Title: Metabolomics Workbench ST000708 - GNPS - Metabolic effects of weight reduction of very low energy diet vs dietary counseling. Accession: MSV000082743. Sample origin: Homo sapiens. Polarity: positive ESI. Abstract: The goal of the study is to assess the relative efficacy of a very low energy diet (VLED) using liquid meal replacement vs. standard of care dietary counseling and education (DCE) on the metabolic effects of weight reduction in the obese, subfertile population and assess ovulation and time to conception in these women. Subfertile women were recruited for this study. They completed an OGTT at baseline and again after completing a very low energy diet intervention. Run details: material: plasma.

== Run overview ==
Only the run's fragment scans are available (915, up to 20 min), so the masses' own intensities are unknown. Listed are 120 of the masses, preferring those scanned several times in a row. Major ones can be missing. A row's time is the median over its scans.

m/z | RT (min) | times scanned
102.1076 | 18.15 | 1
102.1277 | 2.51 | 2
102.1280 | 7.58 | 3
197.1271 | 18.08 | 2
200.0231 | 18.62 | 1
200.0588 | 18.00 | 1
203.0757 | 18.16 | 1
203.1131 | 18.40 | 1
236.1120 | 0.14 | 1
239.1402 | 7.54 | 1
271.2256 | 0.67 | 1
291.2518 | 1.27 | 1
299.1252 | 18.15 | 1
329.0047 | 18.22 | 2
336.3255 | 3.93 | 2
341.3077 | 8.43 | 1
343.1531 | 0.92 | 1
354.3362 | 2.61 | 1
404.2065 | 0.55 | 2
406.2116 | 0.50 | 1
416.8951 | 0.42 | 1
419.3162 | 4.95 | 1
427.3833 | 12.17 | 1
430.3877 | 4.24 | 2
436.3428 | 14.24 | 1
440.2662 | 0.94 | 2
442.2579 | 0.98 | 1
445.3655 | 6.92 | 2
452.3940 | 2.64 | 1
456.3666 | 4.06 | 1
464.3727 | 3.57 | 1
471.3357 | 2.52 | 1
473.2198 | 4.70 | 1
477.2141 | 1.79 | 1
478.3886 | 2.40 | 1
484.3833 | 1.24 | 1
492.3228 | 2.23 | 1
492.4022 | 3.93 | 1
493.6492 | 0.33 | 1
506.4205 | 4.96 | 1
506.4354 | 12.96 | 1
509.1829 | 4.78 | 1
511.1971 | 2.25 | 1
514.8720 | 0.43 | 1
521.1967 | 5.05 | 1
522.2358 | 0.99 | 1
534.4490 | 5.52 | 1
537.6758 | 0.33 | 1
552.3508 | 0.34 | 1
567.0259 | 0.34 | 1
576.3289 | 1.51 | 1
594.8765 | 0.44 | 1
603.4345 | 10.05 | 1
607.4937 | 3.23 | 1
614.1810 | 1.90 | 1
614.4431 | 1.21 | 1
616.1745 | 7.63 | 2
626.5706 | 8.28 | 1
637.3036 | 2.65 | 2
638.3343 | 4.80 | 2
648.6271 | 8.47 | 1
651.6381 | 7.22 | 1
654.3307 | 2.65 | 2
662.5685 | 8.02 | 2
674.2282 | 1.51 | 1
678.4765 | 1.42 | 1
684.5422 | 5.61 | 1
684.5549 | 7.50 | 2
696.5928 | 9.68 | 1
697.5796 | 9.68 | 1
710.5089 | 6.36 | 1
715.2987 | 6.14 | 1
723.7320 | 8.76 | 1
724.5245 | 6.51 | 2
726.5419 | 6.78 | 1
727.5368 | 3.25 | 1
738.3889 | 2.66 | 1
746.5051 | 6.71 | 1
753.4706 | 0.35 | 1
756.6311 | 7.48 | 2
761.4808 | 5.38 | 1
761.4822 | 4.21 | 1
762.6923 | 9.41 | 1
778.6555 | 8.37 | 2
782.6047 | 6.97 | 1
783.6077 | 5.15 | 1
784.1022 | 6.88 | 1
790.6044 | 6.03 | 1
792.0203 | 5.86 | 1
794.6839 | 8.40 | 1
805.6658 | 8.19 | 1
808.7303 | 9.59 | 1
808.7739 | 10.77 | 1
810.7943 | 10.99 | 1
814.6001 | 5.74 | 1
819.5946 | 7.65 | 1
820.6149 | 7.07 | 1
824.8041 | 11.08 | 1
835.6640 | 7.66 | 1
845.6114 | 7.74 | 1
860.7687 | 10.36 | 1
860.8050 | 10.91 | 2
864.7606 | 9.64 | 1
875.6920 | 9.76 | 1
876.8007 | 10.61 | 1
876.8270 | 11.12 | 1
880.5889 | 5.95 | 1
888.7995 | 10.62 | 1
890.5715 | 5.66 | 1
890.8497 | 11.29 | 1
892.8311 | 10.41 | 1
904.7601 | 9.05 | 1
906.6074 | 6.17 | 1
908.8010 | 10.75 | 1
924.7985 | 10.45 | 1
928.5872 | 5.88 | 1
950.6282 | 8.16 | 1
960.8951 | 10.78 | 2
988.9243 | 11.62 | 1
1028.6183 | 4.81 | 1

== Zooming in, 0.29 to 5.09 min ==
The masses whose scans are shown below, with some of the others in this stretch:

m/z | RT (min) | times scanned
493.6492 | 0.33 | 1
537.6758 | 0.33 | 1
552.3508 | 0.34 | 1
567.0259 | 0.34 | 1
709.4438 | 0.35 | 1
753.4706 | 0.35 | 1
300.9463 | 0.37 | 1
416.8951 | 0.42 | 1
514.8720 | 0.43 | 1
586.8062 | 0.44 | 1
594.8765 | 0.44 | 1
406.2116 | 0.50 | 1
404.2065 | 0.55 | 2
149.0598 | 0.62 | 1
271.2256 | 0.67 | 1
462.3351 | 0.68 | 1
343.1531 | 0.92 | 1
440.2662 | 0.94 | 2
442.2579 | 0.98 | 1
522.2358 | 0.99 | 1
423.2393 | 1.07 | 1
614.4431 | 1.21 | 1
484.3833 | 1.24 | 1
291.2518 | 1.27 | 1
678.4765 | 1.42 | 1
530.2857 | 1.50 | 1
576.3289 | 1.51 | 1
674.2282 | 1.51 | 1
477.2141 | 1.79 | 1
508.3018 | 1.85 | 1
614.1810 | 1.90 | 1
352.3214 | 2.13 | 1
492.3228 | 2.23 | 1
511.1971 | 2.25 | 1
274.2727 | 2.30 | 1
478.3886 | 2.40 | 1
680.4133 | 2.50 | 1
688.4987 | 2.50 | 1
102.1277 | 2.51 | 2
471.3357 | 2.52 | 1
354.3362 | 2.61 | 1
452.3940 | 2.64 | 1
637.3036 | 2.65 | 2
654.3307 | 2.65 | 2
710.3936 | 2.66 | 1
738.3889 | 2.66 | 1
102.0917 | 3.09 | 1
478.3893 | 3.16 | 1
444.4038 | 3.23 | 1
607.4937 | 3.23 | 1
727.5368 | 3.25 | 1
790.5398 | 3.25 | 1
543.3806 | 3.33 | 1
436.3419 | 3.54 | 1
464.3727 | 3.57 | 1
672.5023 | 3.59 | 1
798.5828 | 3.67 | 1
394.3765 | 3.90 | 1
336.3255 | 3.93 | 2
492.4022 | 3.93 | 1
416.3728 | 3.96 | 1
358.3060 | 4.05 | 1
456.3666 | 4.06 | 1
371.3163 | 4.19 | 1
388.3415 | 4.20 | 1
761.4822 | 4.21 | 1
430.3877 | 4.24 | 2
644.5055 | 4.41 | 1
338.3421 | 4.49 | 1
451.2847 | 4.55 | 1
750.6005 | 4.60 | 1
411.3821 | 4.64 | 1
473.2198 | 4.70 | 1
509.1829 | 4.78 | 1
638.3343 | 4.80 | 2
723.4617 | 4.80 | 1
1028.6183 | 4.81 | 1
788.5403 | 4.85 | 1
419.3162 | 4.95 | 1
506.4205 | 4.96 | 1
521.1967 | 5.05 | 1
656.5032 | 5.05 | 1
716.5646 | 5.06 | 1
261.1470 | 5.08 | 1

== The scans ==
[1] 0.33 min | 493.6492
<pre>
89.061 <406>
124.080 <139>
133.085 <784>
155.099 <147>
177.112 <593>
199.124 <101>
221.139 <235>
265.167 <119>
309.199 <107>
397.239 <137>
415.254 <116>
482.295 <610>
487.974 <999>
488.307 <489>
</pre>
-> No confident match or formula.

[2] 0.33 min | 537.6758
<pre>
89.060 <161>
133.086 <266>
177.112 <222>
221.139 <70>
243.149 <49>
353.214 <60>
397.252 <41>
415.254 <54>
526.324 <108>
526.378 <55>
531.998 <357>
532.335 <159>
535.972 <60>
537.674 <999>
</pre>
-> Small ions: 89.060 C4H9O2+. Commonly read as 89.060 (polyethylene glycol unit), though other structures fit.

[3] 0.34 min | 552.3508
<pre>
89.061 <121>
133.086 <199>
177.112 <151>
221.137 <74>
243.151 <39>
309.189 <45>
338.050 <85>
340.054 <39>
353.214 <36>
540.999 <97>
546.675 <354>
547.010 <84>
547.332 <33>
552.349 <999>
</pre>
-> Small ions: 133.086 C6H13O3+. Commonly read as 133.086 (polyethylene glycol unit), though other structures fit.

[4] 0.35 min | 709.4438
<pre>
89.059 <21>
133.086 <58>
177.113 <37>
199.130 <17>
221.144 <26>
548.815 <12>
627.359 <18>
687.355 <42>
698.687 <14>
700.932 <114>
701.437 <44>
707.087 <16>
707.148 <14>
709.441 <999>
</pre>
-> Small ions: 133.086 C6H13O3+, 89.059 C4H9O2+. Commonly read as 133.086 (polyethylene glycol unit), 89.059 (polyethylene glycol unit), though other structures fit.

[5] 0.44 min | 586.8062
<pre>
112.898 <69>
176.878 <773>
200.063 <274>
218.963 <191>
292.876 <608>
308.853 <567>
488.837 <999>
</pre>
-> Reads as inorganic or metal-containing ion. A better scan would help confirm this.

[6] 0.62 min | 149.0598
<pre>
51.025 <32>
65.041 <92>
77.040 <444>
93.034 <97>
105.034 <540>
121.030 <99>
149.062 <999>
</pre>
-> Mass differences fit C2H4 to 121.030. Small ions: 93.034 C6H5O+.

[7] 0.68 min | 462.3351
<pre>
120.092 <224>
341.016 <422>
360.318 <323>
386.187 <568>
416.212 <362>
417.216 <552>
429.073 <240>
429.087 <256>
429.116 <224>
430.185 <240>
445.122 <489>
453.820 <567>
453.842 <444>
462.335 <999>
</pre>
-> Not annotated.

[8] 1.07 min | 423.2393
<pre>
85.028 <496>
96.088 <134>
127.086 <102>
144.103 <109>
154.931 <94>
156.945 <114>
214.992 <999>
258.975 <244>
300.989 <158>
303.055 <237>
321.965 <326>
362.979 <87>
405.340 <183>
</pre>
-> Small ions: 144.103 C7H14NO2+, 85.028 C4H5O2+.

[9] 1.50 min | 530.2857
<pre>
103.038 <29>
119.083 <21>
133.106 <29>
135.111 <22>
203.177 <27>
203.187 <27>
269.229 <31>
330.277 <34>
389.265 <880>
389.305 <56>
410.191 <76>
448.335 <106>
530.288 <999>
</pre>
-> Best ion formula, uncertain: C26H45NO8P+. A better scan would help confirm this.

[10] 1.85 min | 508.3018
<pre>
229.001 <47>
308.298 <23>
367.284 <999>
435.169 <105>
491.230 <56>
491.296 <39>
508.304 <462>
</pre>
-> Ion formula C24H47NO8P+; adduct and structure open. Likely class: Glycerophospholipids.
Assigned peaks:
367.284 C22H39O4+
508.304 C24H47NO8P+ precursor

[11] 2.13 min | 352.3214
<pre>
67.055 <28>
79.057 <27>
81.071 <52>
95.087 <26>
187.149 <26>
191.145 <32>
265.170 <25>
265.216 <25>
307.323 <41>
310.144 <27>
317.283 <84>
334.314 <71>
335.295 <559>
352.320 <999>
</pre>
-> Ion formula C22H42NO2+; adduct and structure open.
Assigned peaks:
265.216 C17H29O2+ (C5H13N lost)
317.283 C22H37O+ (H2O + NH3 lost)
335.295 C22H39O2+ (NH3 lost)
352.320 C22H42NO2+ precursor

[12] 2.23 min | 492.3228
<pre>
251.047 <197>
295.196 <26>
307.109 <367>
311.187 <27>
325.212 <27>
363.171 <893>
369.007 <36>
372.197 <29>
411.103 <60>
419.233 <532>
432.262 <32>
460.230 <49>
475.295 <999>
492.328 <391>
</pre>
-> Likely bis(2,4-ditert-butylphenyl) hydrogen phosphate, CC(C)(C)c1ccc(OP(=O)(O)Oc2ccc(C(C)(C)C)cc2C(C)(C)C)c(C(C)(C)C)c1 (C28H43O4P, [M+NH4]+). Likely class: Organic phosphoric acids and derivatives.
Structure candidates for C28H43O4P [M+NH4]+, most likely first:
73% bis(2,4-ditert-butylphenyl) hydrogen phosphate, CC(C)(C)c1ccc(OP(=O)(O)Oc2ccc(C(C)(C)C)cc2C(C)(C)C)c(C(C)(C)C)c1
27% other
Assigned peaks:
251.047 C12H12O4P+
307.109 C16H20O4P+
363.171 C20H28O4P+
419.233 C24H36O4P+ (C4H11N lost)
475.295 C28H44O4P+ (NH3 lost)
492.328 C28H47NO4P+ precursor

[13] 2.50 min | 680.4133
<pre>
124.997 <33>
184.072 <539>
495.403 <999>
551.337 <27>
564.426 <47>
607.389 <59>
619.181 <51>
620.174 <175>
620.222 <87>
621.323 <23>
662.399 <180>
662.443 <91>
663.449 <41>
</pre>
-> Candidate ion formulas, none certain: C33H63NO11P+, score 0.53; C38H59NNaO8+, score 0.42. The first would be C33H62NO11P as [M+H]+. Under C33H63NO11P+: fragments: 662.399 C33H61NO10P+, 495.403 C30H55O5+, 184.072 C5H15NO4P+.

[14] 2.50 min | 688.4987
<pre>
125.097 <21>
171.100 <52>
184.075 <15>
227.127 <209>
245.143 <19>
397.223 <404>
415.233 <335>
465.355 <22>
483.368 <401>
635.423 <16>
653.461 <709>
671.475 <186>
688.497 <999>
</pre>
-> Best ion formula, uncertain: C37H70NO10+.
Assigned peaks:
227.127 C12H19O4+
415.233 C21H35O8+
483.368 C28H51O6+
653.461 C37H65O9+ (H2O + NH3 lost)
671.475 C37H67O10+ (NH3 lost)
688.497 C37H70NO10+ precursor

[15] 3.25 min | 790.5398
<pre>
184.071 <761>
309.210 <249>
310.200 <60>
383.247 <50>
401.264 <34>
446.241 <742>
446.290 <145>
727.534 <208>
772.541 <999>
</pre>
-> Best ion formula, uncertain: C45H77NO8P+.

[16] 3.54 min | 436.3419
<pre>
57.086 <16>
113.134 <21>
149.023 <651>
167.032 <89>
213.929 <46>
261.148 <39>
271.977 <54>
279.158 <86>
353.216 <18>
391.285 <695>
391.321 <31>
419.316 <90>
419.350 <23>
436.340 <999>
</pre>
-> C26H46NO4+; most likely C26H42O4 as [M+NH4]+. No structure assigned. Likely class: Benzene and substituted derivatives.
Assigned peaks:
149.023 C8H5O3+
279.158 C16H23O4+
391.285 C24H39O4+ (C2H7N lost)
391.321 C25H43O3+ (CH3NO lost)
419.316 C26H43O4+ (NH3 lost)
436.340 C26H46NO4+ precursor

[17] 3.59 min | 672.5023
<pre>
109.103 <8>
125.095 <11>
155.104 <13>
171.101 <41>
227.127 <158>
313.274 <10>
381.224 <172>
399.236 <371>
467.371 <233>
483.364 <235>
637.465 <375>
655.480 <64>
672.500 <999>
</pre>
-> Best ion formula, uncertain: C37H70NO9+.
Assigned peaks:
171.101 C9H15O3+
227.127 C12H19O4+
399.236 C21H35O7+
467.371 C28H51O5+
637.465 C37H65O8+ (H2O + NH3 lost)
655.480 C37H67O9+ (NH3 lost)
672.500 C37H70NO9+ precursor

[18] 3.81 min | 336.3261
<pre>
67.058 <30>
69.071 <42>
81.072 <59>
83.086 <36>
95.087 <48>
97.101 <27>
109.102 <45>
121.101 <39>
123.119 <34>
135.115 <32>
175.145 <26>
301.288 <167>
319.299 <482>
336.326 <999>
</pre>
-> Ion formula C22H42NO+; adduct and structure open.
Assigned peaks:
83.086 C6H11+
97.101 C7H13+
109.102 C8H13+
121.101 C9H13+
301.288 C22H37+ (H2O + NH3 lost)
319.299 C22H39O+ (NH3 lost)
336.326 C22H42NO+ precursor

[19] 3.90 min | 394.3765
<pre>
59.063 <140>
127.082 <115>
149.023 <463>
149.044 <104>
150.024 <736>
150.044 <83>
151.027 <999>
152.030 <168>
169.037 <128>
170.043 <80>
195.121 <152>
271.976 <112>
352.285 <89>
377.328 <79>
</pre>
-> No annotation.

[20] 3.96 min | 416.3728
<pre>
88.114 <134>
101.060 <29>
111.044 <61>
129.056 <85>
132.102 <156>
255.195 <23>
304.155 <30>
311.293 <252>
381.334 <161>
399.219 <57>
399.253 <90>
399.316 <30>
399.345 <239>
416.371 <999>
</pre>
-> Candidate ion formulas, none certain: C24H50NO4+, score 0.92. Under C24H50NO4+: assigned product ions: 399.345 C24H47O4+, 381.334 C24H45O3+, 311.293 C20H39O2+, 111.044 C6H7O2+, 101.060 C5H9O2+. Mass differences fit NH3 to 399.345.

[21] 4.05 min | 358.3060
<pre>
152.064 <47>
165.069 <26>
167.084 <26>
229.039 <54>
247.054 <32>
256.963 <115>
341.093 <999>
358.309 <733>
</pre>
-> Ion formula C22H41NNaO+; adduct and structure open. This ion alone may not settle the call. Much of the strong signal is not assigned to this ion.

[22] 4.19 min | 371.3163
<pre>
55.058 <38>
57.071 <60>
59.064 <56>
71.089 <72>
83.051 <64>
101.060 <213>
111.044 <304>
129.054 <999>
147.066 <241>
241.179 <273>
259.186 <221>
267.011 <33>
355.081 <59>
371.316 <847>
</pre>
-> [M+H]+ of Di(2-ethylhexyl) adipate (C22H42O4); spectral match. CCCCC(CC)COC(=O)CCCCC(=O)OCC(CC)CCCC. (Fatty Acyls).
Assigned peaks:
101.060 C5H9O2+
111.044 C6H7O2+
129.054 C6H9O3+
147.066 C6H11O4+
241.179 C14H25O3+ from *C(=O)CCCCC(=O)OCC(CC)CCCC
371.316 C22H43O4+ precursor

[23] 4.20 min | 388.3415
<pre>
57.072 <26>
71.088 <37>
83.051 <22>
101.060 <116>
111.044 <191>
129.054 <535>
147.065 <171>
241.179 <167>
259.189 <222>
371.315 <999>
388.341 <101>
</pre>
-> Appears at about the same time as scan 22, and the two masses fit one molecule, C22H42O4, as [M+H]+ there and [M+NH4]+ here. That would make the ion C22H46NO4+.
Assigned peaks:
101.060 C5H9O2+
111.044 C6H7O2+
129.054 C6H9O3+
147.065 C6H11O4+
259.189 C14H27O4+
371.315 C22H43O4+ (NH3 lost)
388.341 C22H46NO4+ precursor

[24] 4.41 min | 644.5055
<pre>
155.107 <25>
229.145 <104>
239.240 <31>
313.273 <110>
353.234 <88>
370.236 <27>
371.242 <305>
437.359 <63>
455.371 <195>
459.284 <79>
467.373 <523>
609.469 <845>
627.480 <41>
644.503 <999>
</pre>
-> Candidate ion formulas, none certain: C36H70NO8+, score 0.40. Mass differences fit H2O + NH3 to 609.469.

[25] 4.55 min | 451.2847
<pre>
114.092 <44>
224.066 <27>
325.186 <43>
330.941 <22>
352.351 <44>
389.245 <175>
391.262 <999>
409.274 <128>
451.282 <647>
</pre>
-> Candidate ion formulas, none certain: C29H39O4+, score 0.32. Mass differences fit C2H2O to 409.274.

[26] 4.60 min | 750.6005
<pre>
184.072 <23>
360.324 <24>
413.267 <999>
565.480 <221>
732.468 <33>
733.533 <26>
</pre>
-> Candidate ion formulas, none certain: C48H80NO5+, score 0.42.

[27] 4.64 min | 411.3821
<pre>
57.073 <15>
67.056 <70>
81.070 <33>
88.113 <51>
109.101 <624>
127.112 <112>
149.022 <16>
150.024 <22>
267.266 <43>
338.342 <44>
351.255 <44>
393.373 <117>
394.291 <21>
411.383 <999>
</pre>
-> Ion formula C26H51O3+; adduct and structure open. Likely class: Fatty Acyls.
Assigned peaks:
81.070 C6H9+
109.101 C8H13+
127.112 C8H15O+
393.373 C26H49O2+ (H2O lost)
411.383 C26H51O3+ precursor

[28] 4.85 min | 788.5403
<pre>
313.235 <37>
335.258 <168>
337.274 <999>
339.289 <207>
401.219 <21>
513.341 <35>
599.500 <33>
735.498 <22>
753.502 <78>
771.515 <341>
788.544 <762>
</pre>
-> C42H79NO10P+; most likely C42H75O10P as [M+NH4]+. No structure assigned. Likely class: Glycerophospholipids.
Assigned peaks:
335.258 C21H35O3+
337.274 C21H37O3+
339.289 C21H39O3+
753.502 C42H74O9P+ (H2O + NH3 lost)
771.515 C42H76O10P+ (NH3 lost)
788.544 C42H79NO10P+ precursor

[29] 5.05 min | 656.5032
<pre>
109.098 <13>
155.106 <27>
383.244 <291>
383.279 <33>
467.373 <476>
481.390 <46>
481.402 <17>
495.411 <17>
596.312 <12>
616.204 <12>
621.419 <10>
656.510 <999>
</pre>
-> Best ion formula, uncertain: C37H70NO8+.
Assigned peaks:
155.106 C9H15O2+
383.244 C21H35O6+
383.279 C22H39O5+
467.373 C28H51O5+
481.390 C29H53O5+
656.510 C37H70NO8+ precursor

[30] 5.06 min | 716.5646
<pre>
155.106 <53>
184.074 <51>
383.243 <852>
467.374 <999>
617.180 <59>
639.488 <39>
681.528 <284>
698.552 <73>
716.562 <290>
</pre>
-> Candidate ion formulas, none certain: C40H78NO9+, score 0.84. The first would be C40H77NO9 as [M+H]+. Under C40H78NO9+: peaks explained: 698.552 C40H76NO8+, 681.528 C40H73O8+, 467.374 C28H51O5+, 383.243 C21H35O6+, 155.106 C9H15O2+. Mass differences fit H2O + NH3 to 681.528.

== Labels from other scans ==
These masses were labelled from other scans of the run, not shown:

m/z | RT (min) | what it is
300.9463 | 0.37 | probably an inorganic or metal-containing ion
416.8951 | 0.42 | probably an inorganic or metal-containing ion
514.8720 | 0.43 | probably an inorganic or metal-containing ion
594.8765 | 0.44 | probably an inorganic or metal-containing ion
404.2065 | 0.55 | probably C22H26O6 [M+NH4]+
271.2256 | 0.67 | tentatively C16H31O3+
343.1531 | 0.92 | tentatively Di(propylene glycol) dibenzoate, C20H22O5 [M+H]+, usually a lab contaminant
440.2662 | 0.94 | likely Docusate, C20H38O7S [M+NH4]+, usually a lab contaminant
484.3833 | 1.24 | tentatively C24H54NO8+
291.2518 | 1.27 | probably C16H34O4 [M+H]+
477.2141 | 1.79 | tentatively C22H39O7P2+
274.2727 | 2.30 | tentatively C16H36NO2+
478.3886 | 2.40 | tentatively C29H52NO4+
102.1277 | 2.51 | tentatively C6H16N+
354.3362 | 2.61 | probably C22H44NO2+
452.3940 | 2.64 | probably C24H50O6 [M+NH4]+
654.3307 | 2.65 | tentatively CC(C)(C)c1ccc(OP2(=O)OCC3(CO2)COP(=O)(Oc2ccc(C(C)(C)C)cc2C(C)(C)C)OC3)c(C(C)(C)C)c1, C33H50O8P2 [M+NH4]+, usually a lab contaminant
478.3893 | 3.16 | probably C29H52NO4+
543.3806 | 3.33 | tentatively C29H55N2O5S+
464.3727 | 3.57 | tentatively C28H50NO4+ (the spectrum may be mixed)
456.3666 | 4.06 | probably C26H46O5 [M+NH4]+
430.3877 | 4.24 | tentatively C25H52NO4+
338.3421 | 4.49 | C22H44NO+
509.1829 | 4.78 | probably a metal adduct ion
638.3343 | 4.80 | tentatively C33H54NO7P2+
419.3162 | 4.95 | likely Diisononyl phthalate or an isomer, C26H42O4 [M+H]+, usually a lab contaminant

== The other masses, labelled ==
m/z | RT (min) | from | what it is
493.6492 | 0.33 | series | likely a PEG-type polymer or detergent, in a series 44.026 Da apart in neutral mass
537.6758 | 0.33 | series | likely a PEG-type polymer or detergent, in a series 44.026 Da apart in neutral mass
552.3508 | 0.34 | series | likely a PEG-type polymer or detergent, in a series 44.026 Da apart in neutral mass
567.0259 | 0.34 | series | likely a PEG-type polymer or detergent, in a series 44.026 Da apart in neutral mass
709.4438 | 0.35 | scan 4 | unknown
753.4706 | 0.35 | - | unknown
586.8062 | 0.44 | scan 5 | probably an inorganic or metal-containing ion
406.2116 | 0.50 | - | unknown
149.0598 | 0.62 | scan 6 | unknown
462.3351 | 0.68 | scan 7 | unknown
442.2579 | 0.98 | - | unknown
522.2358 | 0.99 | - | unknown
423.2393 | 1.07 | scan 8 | unknown
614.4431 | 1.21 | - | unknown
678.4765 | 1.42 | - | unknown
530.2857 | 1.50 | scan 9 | tentatively C26H45NO8P+
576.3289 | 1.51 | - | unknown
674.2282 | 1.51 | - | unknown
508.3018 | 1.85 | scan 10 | C24H47NO8P+
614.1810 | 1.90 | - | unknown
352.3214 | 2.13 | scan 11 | C22H42NO2+
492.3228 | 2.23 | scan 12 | likely bis(2,4-ditert-butylphenyl) hydrogen phosphate, C28H43O4P [M+NH4]+, usually a lab contaminant
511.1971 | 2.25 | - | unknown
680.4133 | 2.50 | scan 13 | unknown
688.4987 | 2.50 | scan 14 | tentatively C37H70NO10+
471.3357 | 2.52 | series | likely a PEG-type polymer or detergent, in a series 44.026 Da apart in neutral mass
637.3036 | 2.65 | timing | probably [M+H]+ of the molecule that gives 654.3307 (C33H50O8P2), usually a lab contaminant
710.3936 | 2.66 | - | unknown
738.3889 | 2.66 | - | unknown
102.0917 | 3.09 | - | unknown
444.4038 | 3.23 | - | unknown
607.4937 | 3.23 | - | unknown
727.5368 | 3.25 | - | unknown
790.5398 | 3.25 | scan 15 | tentatively C45H77NO8P+
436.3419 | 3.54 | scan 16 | probably C26H42O4 [M+NH4]+
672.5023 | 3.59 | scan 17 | tentatively C37H70NO9+
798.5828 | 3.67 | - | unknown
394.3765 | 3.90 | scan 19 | unknown
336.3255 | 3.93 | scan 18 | C22H42NO+
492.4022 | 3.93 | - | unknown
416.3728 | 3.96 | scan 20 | unknown
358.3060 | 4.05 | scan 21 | probably C22H41NNaO+ (the spectrum may be mixed)
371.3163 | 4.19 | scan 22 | putatively Di(2-ethylhexyl) adipate, C22H42O4 [M+H]+, usually a lab contaminant
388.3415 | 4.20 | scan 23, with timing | probably [M+NH4]+ of the molecule that gives 371.3163 (putatively Di(2-ethylhexyl) adipate), usually a lab contaminant
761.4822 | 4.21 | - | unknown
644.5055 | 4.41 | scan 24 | unknown
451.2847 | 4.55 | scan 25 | unknown
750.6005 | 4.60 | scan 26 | unknown
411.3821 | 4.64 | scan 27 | C26H51O3+
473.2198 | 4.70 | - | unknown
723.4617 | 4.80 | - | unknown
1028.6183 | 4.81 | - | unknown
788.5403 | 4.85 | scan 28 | probably C42H75O10P [M+NH4]+
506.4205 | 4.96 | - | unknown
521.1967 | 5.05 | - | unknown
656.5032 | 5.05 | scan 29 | tentatively C37H70NO8+
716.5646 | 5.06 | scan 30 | unknown
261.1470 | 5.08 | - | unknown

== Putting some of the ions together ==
- At 2.65 min, 2 masses probably come from one molecule, tentatively CC(C)(C)c1ccc(OP2(=O)OCC3(CO2)COP(=O)(Oc2ccc(C(C)(C)C)cc2C(C)(C)C)OC3)c(C(C)(C)C)c1 (C33H50O8P2), usually a lab contaminant: 654.3307 [M+NH4]+ and 637.3036 [M+H]+.
- At 4.19 min, 2 masses probably come from one molecule, putatively Di(2-ethylhexyl) adipate (C22H42O4), usually a lab contaminant: 371.3163 [M+H]+ and 388.3415 [M+NH4]+.